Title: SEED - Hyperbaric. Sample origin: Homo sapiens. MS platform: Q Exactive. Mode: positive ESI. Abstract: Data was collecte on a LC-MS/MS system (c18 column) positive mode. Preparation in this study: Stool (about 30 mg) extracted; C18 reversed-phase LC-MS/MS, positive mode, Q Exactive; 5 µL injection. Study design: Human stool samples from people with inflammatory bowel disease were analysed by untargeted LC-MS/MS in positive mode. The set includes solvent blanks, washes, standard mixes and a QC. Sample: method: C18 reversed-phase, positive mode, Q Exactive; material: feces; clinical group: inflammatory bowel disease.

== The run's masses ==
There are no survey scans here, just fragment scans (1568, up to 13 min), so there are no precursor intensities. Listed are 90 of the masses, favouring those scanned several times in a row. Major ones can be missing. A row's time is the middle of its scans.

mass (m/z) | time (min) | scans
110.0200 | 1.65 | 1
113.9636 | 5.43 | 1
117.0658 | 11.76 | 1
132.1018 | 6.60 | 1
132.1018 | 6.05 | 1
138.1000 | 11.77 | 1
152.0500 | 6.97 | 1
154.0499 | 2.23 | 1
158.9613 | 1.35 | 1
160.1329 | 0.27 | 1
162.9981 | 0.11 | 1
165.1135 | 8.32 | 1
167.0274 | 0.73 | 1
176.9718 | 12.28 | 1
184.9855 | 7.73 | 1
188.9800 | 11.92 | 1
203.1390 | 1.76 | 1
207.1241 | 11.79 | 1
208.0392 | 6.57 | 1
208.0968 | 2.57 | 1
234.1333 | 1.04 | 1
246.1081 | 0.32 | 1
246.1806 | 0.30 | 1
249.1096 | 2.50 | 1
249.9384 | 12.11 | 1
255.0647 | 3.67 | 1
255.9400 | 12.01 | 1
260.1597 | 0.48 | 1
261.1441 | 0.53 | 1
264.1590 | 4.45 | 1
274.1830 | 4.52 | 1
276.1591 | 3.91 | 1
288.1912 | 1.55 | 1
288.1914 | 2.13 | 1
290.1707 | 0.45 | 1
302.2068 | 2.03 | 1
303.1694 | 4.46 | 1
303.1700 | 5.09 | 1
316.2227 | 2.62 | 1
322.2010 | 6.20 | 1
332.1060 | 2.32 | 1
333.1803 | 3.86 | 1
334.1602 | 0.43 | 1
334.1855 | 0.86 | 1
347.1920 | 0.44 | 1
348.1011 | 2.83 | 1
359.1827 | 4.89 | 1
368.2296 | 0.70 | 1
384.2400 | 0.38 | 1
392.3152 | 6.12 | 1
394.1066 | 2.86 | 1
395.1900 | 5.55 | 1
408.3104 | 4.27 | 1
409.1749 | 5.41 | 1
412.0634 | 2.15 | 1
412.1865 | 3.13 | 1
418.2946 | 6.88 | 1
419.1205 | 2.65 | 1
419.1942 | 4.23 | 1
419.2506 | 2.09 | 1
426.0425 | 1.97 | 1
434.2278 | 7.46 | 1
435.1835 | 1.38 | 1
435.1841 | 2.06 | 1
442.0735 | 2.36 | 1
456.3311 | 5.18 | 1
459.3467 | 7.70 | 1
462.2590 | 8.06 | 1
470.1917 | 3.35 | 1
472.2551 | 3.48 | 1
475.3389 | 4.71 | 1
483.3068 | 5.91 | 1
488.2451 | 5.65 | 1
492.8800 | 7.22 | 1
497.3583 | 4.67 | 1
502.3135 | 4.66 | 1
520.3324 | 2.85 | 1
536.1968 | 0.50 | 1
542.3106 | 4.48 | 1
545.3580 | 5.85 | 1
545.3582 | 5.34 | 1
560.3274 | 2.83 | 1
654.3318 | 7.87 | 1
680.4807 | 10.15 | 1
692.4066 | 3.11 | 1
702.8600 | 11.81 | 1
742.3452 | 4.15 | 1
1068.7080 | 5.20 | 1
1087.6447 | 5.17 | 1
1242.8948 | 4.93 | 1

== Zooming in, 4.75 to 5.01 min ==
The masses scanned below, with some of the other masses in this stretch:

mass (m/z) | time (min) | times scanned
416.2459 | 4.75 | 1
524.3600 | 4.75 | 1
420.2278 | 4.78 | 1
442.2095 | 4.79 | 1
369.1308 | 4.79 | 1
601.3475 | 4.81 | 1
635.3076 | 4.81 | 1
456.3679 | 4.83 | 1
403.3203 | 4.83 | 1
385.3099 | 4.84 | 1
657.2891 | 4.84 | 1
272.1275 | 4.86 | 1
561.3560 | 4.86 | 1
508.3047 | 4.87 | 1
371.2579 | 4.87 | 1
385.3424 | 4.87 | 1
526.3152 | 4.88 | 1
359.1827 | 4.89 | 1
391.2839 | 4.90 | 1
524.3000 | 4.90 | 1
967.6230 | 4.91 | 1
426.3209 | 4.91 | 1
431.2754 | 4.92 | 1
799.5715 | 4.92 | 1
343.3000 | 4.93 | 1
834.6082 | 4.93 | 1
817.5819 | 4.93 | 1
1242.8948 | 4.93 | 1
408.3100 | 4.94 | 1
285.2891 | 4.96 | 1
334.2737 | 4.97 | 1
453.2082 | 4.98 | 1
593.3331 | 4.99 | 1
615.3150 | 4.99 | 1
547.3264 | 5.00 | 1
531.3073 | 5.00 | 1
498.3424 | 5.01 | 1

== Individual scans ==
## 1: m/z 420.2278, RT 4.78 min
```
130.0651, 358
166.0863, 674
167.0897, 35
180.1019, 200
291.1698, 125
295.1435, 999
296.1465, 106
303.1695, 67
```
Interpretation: Ion formula probably C25H30N3O3+.
Assigned peaks: 130.0651 C9H8N+; 166.0863 C9H12NO2+; 180.1019 C10H14NO2+; 291.1698 C16H23N2O3+; 295.1435 C18H19N2O2+; 303.1695 C17H23N2O3+

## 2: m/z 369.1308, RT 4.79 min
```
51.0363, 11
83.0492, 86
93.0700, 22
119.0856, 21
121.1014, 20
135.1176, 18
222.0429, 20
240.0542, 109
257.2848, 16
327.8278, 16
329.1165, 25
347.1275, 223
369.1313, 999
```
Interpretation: Fragments with one fitting formula: 121.1014 C9H13+, 119.0856 C9H11+, 93.0700 C7H9+, 83.0492 C5H7O+. Formula: undetermined. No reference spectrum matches.

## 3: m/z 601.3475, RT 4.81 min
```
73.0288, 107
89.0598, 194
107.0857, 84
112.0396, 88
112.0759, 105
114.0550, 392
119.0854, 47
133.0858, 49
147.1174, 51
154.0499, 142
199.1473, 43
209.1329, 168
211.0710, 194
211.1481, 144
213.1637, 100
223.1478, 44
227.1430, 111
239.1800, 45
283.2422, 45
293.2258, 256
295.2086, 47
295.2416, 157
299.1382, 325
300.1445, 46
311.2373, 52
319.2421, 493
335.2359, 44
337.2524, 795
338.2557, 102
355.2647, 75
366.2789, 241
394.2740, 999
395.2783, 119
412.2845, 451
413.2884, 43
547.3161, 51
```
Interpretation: Ion formula probably C33H49N2O8+.
Assigned peaks: 73.0288 C3H5O2+; 107.0857 C8H11+; 112.0396 C5H6NO2+; 112.0759 C6H10NO+; 114.0550 C5H8NO2+; 119.0854 C9H11+; 147.1174 C11H15+; 154.0499 C7H8NO3+; 199.1473 C15H19+; 209.1329 C16H17+; 211.0710 C9H11N2O4+; 211.1481 C16H19+; 213.1637 C16H21+; 223.1478 C17H19+; 227.1430 C16H19O+; 239.1800 C18H23+; 283.2422 C21H31+; 293.2258 C22H29+; 295.2416 C22H31+; 299.1382 C17H19N2O3+; 311.2373 C22H31O+; 319.2421 C24H31+; 335.2359 C24H31O+; 337.2524 C24H33O+; 366.2789 C25H36NO+; 394.2740 C26H36NO2+; 412.2845 C26H38NO3+; 547.3161 C33H43N2O5+ (loss of 3 H2O)

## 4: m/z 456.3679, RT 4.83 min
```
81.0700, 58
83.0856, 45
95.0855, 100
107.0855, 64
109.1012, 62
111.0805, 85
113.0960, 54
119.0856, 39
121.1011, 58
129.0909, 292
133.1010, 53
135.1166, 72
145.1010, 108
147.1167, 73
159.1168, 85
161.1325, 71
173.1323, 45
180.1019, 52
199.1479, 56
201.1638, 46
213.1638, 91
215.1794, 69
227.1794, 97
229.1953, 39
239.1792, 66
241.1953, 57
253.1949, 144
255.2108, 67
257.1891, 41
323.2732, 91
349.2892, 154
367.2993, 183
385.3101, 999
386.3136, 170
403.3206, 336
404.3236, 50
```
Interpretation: [M+NH4]+ of C26H46O5; a weak lead is CC(O)C(O)CCC(C)C1CCC2C3C(O)CC4CC(O)CCC4(C)C3CC(O)C12C or something close to it. Class: Steroids and steroid derivatives.
Candidates for C26H46O5 [M+NH4]+, with the chance of each: CC(O)C(O)CCC(C)C1CCC2C3C(O)CC4CC(O)CCC4(C)C3CC(O)C12C (22%); CC(CCC(O)CCO)C1CCC2C3C(O)CC4CC(O)CCC4(C)C3CC(O)C12C (13%); something else (65%)
Assigned peaks: 81.0700 C6H9+; 83.0856 C6H11+; 95.0855 C7H11+; 107.0855 C8H11+; 109.1012 C8H13+; 111.0805 C7H11O+; 113.0960 C7H13O+; 121.1011 C9H13+; 129.0909 C7H13O2+; 133.1010 C10H13+; 135.1166 C10H15+; 145.1010 C11H13+; 147.1167 C11H15+; 159.1168 C12H15+; 161.1325 C12H17+; 173.1323 C13H17+; 180.1019 C10H14NO2+; 199.1479 C15H19+; 201.1638 C15H21+; 213.1638 C16H21+; 215.1794 C16H23+; 227.1794 C17H23+; 239.1792 C18H23+; 241.1953 C18H25+; 323.2732 C24H35+; 367.2993 C26H39O+; 385.3101 C26H41O2+; 403.3206 C26H43O3+ (loss of 2 H2O + NH3)

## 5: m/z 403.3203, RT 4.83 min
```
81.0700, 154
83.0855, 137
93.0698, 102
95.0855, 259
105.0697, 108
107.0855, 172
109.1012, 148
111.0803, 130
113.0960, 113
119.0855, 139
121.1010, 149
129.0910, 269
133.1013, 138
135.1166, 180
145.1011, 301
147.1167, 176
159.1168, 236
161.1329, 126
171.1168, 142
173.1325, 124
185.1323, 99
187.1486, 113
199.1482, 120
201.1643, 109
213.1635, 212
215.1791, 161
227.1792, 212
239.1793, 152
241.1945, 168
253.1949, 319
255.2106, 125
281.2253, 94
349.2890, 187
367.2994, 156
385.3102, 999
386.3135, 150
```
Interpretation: Appears at about the same time as scan 4, and the two masses fit one molecule, C26H46O5, as [M+NH4]+ there and [M+H-2H2O]+ here. That would make the ion C26H43O3+.
Assigned peaks: 81.0700 C6H9+; 83.0855 C6H11+; 93.0698 C7H9+; 95.0855 C7H11+; 105.0697 C8H9+; 107.0855 C8H11+; 109.1012 C8H13+; 111.0803 C7H11O+; 113.0960 C7H13O+; 119.0855 C9H11+; 121.1010 C9H13+; 129.0910 C7H13O2+; 133.1013 C10H13+; 135.1166 C10H15+; 145.1011 C11H13+; 147.1167 C11H15+; 159.1168 C12H15+; 161.1329 C12H17+; 171.1168 C13H15+; 173.1325 C13H17+; 185.1323 C14H17+; 187.1486 C14H19+; 199.1482 C15H19+; 201.1643 C15H21+; 213.1635 C16H21+; 215.1791 C16H23+; 227.1792 C17H23+; 241.1945 C18H25+; 255.2106 C19H27+; 349.2890 C26H37+ (loss of 3 H2O); 367.2994 C26H39O+ (loss of 2 H2O); 385.3102 C26H41O2+ (loss of H2O)

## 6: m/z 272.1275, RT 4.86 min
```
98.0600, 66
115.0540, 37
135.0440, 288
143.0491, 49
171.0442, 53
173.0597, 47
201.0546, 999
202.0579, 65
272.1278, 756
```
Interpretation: Level 2: Piperyline | C16H17NO3 | [M+H]+ | O=C(C=CC=Cc1ccc2c(c1)OCO2)N1CCCC1. Class: Organoheterocyclic compounds / Benzodioxoles.
Assigned peaks: 98.0600 C5H8NO+ (*C(=O)N1CCCC1); 115.0540 C9H7+; 135.0440 C8H7O2+; 143.0491 C10H7O+; 171.0442 C11H7O2+; 173.0597 C11H9O2+ (*C=CC=Cc1ccc2c(c1)OCO2); 201.0546 C12H9O3+ (*C(=O)C=CC=Cc1ccc2c(c1)OCO2); 272.1278 C16H18NO3+ (precursor)

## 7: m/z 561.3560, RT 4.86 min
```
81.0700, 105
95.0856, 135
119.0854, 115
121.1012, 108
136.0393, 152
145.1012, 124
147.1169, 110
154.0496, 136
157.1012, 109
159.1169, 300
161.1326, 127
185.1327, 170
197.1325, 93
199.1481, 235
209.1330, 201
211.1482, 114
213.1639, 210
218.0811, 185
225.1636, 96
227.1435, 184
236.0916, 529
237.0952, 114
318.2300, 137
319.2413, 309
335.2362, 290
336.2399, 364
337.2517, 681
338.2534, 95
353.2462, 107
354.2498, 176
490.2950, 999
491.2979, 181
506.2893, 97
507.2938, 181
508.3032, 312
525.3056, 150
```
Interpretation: Ion C31H49N2O7+, likely [M+NH4]+ of C31H45NO7; structure open. Class: Steroids and steroid derivatives.
Candidates for C31H45NO7 [M+NH4]+, with the chance of each: CC(CCC(=O)Nc1ccc(O)c(C(=O)O)c1)C1CCC2C3C(O)CC4CC(O)CCC4(C)C3CC(O)C12C (in silico) (15%); something else (85%)
Assigned peaks: 81.0700 C6H9+; 95.0856 C7H11+; 119.0854 C9H11+; 121.1012 C9H13+; 136.0393 C7H6NO2+; 145.1012 C11H13+; 147.1169 C11H15+; 154.0496 C7H8NO3+; 157.1012 C12H13+; 159.1169 C12H15+; 161.1326 C12H17+; 185.1327 C14H17+; 197.1325 C15H17+; 199.1481 C15H19+; 209.1330 C16H17+; 211.1482 C16H19+; 213.1639 C16H21+; 218.0811 C12H12NO3+; 225.1636 C17H21+; 227.1435 C16H19O+; 236.0916 C12H14NO4+; 318.2300 C19H30N2O2+•; 319.2413 C24H31+; 335.2362 C24H31O+; 336.2399 C19H32N2O3+•; 337.2517 C24H33O+; 353.2462 C24H33O2+; 354.2498 C16H36NO7+; 490.2950 C31H40NO4+

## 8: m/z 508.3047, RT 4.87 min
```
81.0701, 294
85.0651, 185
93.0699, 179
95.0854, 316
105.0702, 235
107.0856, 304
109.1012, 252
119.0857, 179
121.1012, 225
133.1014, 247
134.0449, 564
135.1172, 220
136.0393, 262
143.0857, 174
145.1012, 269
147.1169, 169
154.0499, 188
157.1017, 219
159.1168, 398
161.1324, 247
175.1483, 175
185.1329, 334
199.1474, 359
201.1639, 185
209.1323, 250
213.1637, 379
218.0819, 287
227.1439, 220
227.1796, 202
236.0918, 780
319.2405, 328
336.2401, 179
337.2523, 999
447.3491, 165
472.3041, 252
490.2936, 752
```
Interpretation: The ion is C31H42NO5+. Class: Steroids and steroid derivatives.
Assigned peaks: 81.0701 C6H9+; 85.0651 C5H9O+; 93.0699 C7H9+; 95.0854 C7H11+; 105.0702 C8H9+; 107.0856 C8H11+; 109.1012 C8H13+; 119.0857 C9H11+; 121.1012 C9H13+; 133.1014 C10H13+; 134.0449 C4H8NO4+; 135.1172 C10H15+; 136.0393 C7H6NO2+; 143.0857 C11H11+; 145.1012 C11H13+; 147.1169 C11H15+; 154.0499 C7H8NO3+; 157.1017 C12H13+; 159.1168 C12H15+; 161.1324 C12H17+; 175.1483 C13H19+; 185.1329 C14H17+; 199.1474 C15H19+; 201.1639 C15H21+; 209.1323 C16H17+; 213.1637 C16H21+; 218.0819 C12H12NO3+; 227.1439 C16H19O+; 227.1796 C17H23+; 236.0918 C12H14NO4+; 337.2523 C24H33O+; 490.2936 C31H40NO4+ (loss of H2O)

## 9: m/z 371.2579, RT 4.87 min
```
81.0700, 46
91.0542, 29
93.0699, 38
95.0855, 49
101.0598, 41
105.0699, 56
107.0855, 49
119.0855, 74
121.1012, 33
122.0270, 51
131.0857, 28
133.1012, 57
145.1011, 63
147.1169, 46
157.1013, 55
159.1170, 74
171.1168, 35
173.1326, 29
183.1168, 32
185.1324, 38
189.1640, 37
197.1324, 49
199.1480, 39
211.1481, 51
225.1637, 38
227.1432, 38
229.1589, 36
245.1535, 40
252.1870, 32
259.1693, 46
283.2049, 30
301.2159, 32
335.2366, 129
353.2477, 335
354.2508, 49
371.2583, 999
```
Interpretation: The ion is C24H35O3+. Class: Steroids and steroid derivatives.
Assigned peaks: 81.0700 C6H9+; 91.0542 C7H7+; 93.0699 C7H9+; 95.0855 C7H11+; 101.0598 C5H9O2+; 105.0699 C8H9+; 107.0855 C8H11+; 119.0855 C9H11+; 121.1012 C9H13+; 131.0857 C10H11+; 133.1012 C10H13+; 145.1011 C11H13+; 147.1169 C11H15+; 157.1013 C12H13+; 159.1170 C12H15+; 171.1168 C13H15+; 173.1326 C13H17+; 183.1168 C14H15+; 185.1324 C14H17+; 189.1640 C14H21+; 197.1324 C15H17+; 199.1480 C15H19+; 211.1481 C16H19+; 225.1637 C17H21+; 227.1432 C16H19O+; 229.1589 C16H21O+; 245.1535 C16H21O2+; 259.1693 C17H23O2+; 283.2049 C20H27O+ (loss of C4H8O2); 301.2159 C20H29O2+ (loss of C4H6O); 335.2366 C24H31O+ (loss of 2 H2O); 353.2477 C24H33O2+ (loss of H2O); 371.2583 C24H35O3+ (precursor)

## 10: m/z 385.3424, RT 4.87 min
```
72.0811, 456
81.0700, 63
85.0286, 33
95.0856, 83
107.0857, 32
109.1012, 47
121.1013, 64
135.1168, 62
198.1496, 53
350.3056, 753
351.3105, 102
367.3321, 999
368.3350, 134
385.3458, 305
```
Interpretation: Ion C22H45N2O3+, likely [M+H]+ of C22H44N2O3; structure open.
Assigned peaks: 72.0811 C4H10N+; 81.0700 C6H9+; 95.0856 C7H11+; 109.1012 C8H13+; 121.1013 C9H13+; 135.1168 C10H15+; 198.1496 C11H20NO2+; 350.3056 C22H40NO2+ (loss of H2O + NH3); 367.3321 C22H43N2O2+ (loss of H2O); 385.3458 C22H45N2O3+ (precursor)

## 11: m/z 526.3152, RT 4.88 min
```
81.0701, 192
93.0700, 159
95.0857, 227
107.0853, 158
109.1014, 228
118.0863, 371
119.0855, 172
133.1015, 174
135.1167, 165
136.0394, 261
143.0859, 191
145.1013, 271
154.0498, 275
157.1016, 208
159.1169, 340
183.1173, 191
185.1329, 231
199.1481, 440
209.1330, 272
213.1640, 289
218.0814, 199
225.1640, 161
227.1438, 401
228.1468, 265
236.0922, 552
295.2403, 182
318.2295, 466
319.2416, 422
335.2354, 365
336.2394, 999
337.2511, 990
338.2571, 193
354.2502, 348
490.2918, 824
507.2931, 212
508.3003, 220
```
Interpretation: Ion formula probably C31H44NO6+.
Assigned peaks: 81.0701 C6H9+; 93.0700 C7H9+; 95.0857 C7H11+; 107.0853 C8H11+; 109.1014 C8H13+; 118.0863 C5H12NO2+; 119.0855 C9H11+; 133.1015 C10H13+; 135.1167 C10H15+; 136.0394 C7H6NO2+; 143.0859 C11H11+; 145.1013 C11H13+; 154.0498 C7H8NO3+; 157.1016 C12H13+; 159.1169 C12H15+; 183.1173 C14H15+; 185.1329 C14H17+; 199.1481 C15H19+; 209.1330 C16H17+; 213.1640 C16H21+; 218.0814 C12H12NO3+; 225.1640 C17H21+; 227.1438 C16H19O+; 236.0922 C12H14NO4+; 319.2416 C24H31+; 336.2394 C16H34NO6+

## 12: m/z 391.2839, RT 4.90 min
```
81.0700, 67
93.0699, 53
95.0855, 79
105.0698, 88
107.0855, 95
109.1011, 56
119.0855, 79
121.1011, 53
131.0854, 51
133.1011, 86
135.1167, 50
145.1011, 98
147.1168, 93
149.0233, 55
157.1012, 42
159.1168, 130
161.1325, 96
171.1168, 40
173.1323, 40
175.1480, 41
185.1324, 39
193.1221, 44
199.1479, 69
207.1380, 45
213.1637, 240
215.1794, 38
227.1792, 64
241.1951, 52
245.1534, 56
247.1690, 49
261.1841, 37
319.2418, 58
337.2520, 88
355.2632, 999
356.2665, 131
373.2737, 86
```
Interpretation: Level 2: cholic acid | C24H40O5 | [M+H-H2O]+ | CC(CCC(=O)O)C1CCC2C3C(O)CC4CC(O)CCC4(C)C3CC(O)C12C Alternative with the same formula: 1,3,12-Trihydroxycholan-24-oic acid (CC(CCC(=O)O)C1CCC2C3CCC4CC(O)CC(O)C4(C)C3CC(O)C12C). (Lipids and lipid-like molecules > Steroids and steroid derivatives).
Assigned peaks: 95.0855 C7H11+; 105.0698 C8H9+; 107.0855 C8H11+; 109.1011 C8H13+; 119.0855 C9H11+; 121.1011 C9H13+; 131.0854 C10H11+; 133.1011 C10H13+; 135.1167 C10H15+; 145.1011 C11H13+; 147.1168 C11H15+; 157.1012 C12H13+; 159.1168 C12H15+; 161.1325 C12H17+; 171.1168 C13H15+; 173.1323 C13H17+; 175.1480 C13H19+; 185.1324 C14H17+; 193.1221 C12H17O2+; 199.1479 C15H19+; 207.1380 C13H19O2+; 213.1637 C16H21+; 215.1794 C16H23+; 227.1792 C17H23+; 241.1951 C18H25+; 245.1534 C16H21O2+; 247.1690 C16H23O2+; 261.1841 C17H25O2+; 319.2418 C24H31+; 337.2520 C24H33O+ (loss of 3 H2O); 355.2632 C24H35O2+ (loss of 2 H2O)

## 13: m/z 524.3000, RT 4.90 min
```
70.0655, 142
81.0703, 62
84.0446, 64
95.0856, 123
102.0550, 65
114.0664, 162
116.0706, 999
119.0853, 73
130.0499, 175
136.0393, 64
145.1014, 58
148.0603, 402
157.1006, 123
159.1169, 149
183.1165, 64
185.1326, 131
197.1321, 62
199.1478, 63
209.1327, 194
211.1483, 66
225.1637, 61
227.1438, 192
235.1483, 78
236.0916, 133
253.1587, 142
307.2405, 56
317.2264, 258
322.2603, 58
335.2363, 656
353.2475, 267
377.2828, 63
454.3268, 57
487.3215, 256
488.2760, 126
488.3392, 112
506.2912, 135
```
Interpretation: Ion formula probably C31H42NO6+.
Assigned peaks: 70.0655 C4H8N+; 81.0703 C6H9+; 84.0446 C4H6NO+; 95.0856 C7H11+; 102.0550 C4H8NO2+; 116.0706 C5H10NO2+; 119.0853 C9H11+; 130.0499 C5H8NO3+; 136.0393 C7H6NO2+; 145.1014 C11H13+; 148.0603 C5H10NO4+; 157.1006 C12H13+; 159.1169 C12H15+; 183.1165 C14H15+; 185.1326 C14H17+; 197.1321 C15H17+; 199.1478 C15H19+; 209.1327 C16H17+; 211.1483 C16H19+; 225.1637 C17H21+; 227.1438 C16H19O+; 235.1483 C18H19+; 236.0916 C12H14NO4+; 253.1587 C18H21O+; 317.2264 C24H29+; 335.2363 C24H31O+; 353.2475 C24H33O2+; 377.2828 C27H37O+; 506.2912 C31H40NO5+ (loss of H2O)

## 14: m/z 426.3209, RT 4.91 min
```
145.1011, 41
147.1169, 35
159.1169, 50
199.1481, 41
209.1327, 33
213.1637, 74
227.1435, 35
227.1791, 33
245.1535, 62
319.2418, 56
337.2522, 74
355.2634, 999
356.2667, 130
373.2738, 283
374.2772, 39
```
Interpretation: Neutral formula C24H40O5 ([M+NH4]+); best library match cholic acid, SMILES CC(CCC(=O)O)C1CCC2C3C(O)CC4CC(O)CCC4(C)C3CC(O)C12C. Isomers are not excluded. Belongs to Lipids and lipid-like molecules / Steroids and steroid derivatives.
Assigned peaks: 145.1011 C11H13+; 147.1169 C11H15+; 159.1169 C12H15+; 199.1481 C15H19+; 209.1327 C16H17+; 213.1637 C16H21+; 227.1435 C16H19O+; 227.1791 C17H23+; 337.2522 C24H33O+; 355.2634 C24H35O2+; 373.2738 C24H37O3+ (loss of 2 H2O + NH3)

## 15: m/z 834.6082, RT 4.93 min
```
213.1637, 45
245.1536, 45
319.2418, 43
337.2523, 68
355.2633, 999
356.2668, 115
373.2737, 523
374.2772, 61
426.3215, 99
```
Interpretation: Elutes with scan 14, and the two masses fit one molecule, C24H40O5, as [M+NH4]+ there and [2M+NH4]+ here. That would make the ion C48H84NO10+.
Assigned peaks: 213.1637 C16H21+; 245.1536 C16H21O2+; 319.2418 C24H31+; 337.2523 C24H33O+; 355.2633 C24H35O2+; 373.2737 C24H37O3+; 426.3215 C24H44NO5+

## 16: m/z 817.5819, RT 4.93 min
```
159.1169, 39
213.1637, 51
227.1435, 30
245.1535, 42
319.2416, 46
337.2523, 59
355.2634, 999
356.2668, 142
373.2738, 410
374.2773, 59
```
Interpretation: Comes out with scan 14, and the two masses fit one molecule, C24H40O5, as [M+NH4]+ there and [2M+H]+ here. The ion is then C48H81O10+.
Assigned peaks: 213.1637 C16H21+; 245.1535 C16H21O2+; 319.2416 C24H31+; 337.2523 C24H33O+; 355.2634 C24H35O2+; 373.2738 C24H37O3+

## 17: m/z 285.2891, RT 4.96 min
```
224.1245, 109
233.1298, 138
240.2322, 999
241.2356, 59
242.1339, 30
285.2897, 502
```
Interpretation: [M+H]+ of C17H36N2O; probably N-[3-(Dimethylamino)propyl]dodecanamide, CCCCCCCCCCCC(=O)NCCCN(C)C or a near isomer. Class: Fatty Acyls.
Assigned peaks: 240.2322 C15H30NO+ (loss of C2H7N); 285.2897 C17H37N2O+ (precursor)

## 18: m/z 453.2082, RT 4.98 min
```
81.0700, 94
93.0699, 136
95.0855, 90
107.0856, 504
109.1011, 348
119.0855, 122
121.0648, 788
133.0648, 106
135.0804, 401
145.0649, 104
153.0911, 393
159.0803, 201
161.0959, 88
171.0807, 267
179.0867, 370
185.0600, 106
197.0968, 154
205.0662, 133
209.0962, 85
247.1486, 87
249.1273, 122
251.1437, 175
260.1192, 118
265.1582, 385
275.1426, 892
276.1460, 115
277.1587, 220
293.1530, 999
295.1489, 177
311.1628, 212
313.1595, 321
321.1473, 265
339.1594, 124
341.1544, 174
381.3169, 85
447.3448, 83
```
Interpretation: The ion is C24H31F2O6+. Class: Steroids and steroid derivatives.
Assigned peaks: 81.0700 C6H9+; 93.0699 C7H9+; 95.0855 C7H11+; 107.0856 C8H11+; 109.1011 C8H13+; 119.0855 C9H11+; 121.0648 C8H9O+; 133.0648 C9H9O+; 135.0804 C9H11O+; 145.0649 C10H9O+; 153.0911 C9H13O2+; 159.0803 C11H11O+; 161.0959 C11H13O+; 179.0867 C11H12FO+; 209.0962 C15H13O+; 249.1273 C18H17O+; 265.1582 C19H21O+; 321.1473 C21H21O3+; 341.1544 C21H22FO3+

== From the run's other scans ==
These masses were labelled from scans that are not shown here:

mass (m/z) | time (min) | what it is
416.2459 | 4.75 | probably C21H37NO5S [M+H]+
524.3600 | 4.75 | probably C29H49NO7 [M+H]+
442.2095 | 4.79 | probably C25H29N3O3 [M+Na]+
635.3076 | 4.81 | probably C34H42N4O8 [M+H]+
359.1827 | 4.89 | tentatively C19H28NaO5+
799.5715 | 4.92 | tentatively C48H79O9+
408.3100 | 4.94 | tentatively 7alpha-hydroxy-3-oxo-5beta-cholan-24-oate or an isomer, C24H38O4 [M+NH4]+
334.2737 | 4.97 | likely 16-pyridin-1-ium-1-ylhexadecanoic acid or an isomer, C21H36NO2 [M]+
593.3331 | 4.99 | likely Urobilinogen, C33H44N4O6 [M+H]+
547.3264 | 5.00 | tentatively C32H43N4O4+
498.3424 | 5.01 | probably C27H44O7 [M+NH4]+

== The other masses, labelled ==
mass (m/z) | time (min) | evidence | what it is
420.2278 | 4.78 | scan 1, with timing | probably [M+H]+ of the molecule that gives 442.2095 (C25H29N3O3)
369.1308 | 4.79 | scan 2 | unknown
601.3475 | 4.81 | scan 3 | tentatively C33H49N2O8+
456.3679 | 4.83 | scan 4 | tentatively CC(O)C(O)CCC(C)C1CCC2C3C(O)CC4CC(O)CCC4(C)C3CC(O)C12C or an isomer, C26H46O5 [M+NH4]+
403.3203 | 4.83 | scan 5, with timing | probably [M+H-2H2O]+ of the molecule that gives 456.3679 (C26H46O5)
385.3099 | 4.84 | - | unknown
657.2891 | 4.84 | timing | probably [M+Na]+ of the molecule that gives 635.3076 (C34H42N4O8)
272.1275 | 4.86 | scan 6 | putatively Piperyline, C16H17NO3 [M+H]+
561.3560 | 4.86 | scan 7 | probably C31H45NO7 [M+NH4]+
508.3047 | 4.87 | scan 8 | C31H42NO5+
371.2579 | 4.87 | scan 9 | C24H35O3+
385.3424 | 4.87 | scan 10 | probably C22H44N2O3 [M+H]+
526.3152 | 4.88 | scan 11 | tentatively C31H44NO6+
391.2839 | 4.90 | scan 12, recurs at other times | putatively cholic acid or an isomer, C24H40O5 [M+H-H2O]+ (perhaps background, or a peak's tail)
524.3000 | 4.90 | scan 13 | tentatively C31H42NO6+
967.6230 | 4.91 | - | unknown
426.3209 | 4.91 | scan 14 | putatively cholic acid, C24H40O5 [M+NH4]+
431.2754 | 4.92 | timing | probably [M+Na]+ of the molecule that gives 426.3209 (putatively cholic acid)
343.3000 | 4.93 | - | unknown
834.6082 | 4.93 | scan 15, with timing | probably [2M+NH4]+ of the molecule that gives 426.3209 (putatively cholic acid)
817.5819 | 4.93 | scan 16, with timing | probably [2M+H]+ of the molecule that gives 426.3209 (putatively cholic acid)
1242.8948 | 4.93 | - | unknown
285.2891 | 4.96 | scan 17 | likely N-[3-(Dimethylamino)propyl]dodecanamide or an isomer, C17H36N2O [M+H]+, usually a lab contaminant
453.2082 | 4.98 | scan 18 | C24H31F2O6+
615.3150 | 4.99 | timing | probably [M+Na]+ of the molecule that gives 593.3331 (likely Urobilinogen)
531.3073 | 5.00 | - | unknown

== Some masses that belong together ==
- At 4.79 min, 2 masses probably come from one molecule, C25H29N3O3: 442.2095 [M+Na]+ and 420.2278 [M+H]+.
- At 4.81 min, 2 masses probably come from one molecule, C34H42N4O8: 635.3076 [M+H]+ and 657.2891 [M+Na]+.
- At 4.83 min, 2 masses probably come from one molecule, tentatively CC(O)C(O)CCC(C)C1CCC2C3C(O)CC4CC(O)CCC4(C)C3CC(O)C12C or an isomer (C26H46O5): 456.3679 [M+NH4]+ and 403.3203 [M+H-2H2O]+.
- At 4.91 min, 4 masses probably come from one molecule, putatively cholic acid (C24H40O5): 426.3209 [M+NH4]+, 431.2754 [M+Na]+, 817.5819 [2M+H]+ and 834.6082 [2M+NH4]+.
- At 4.99 min, 2 masses probably come from one molecule, likely Urobilinogen (C33H44N4O6): 593.3331 [M+H]+ and 615.3150 [M+Na]+.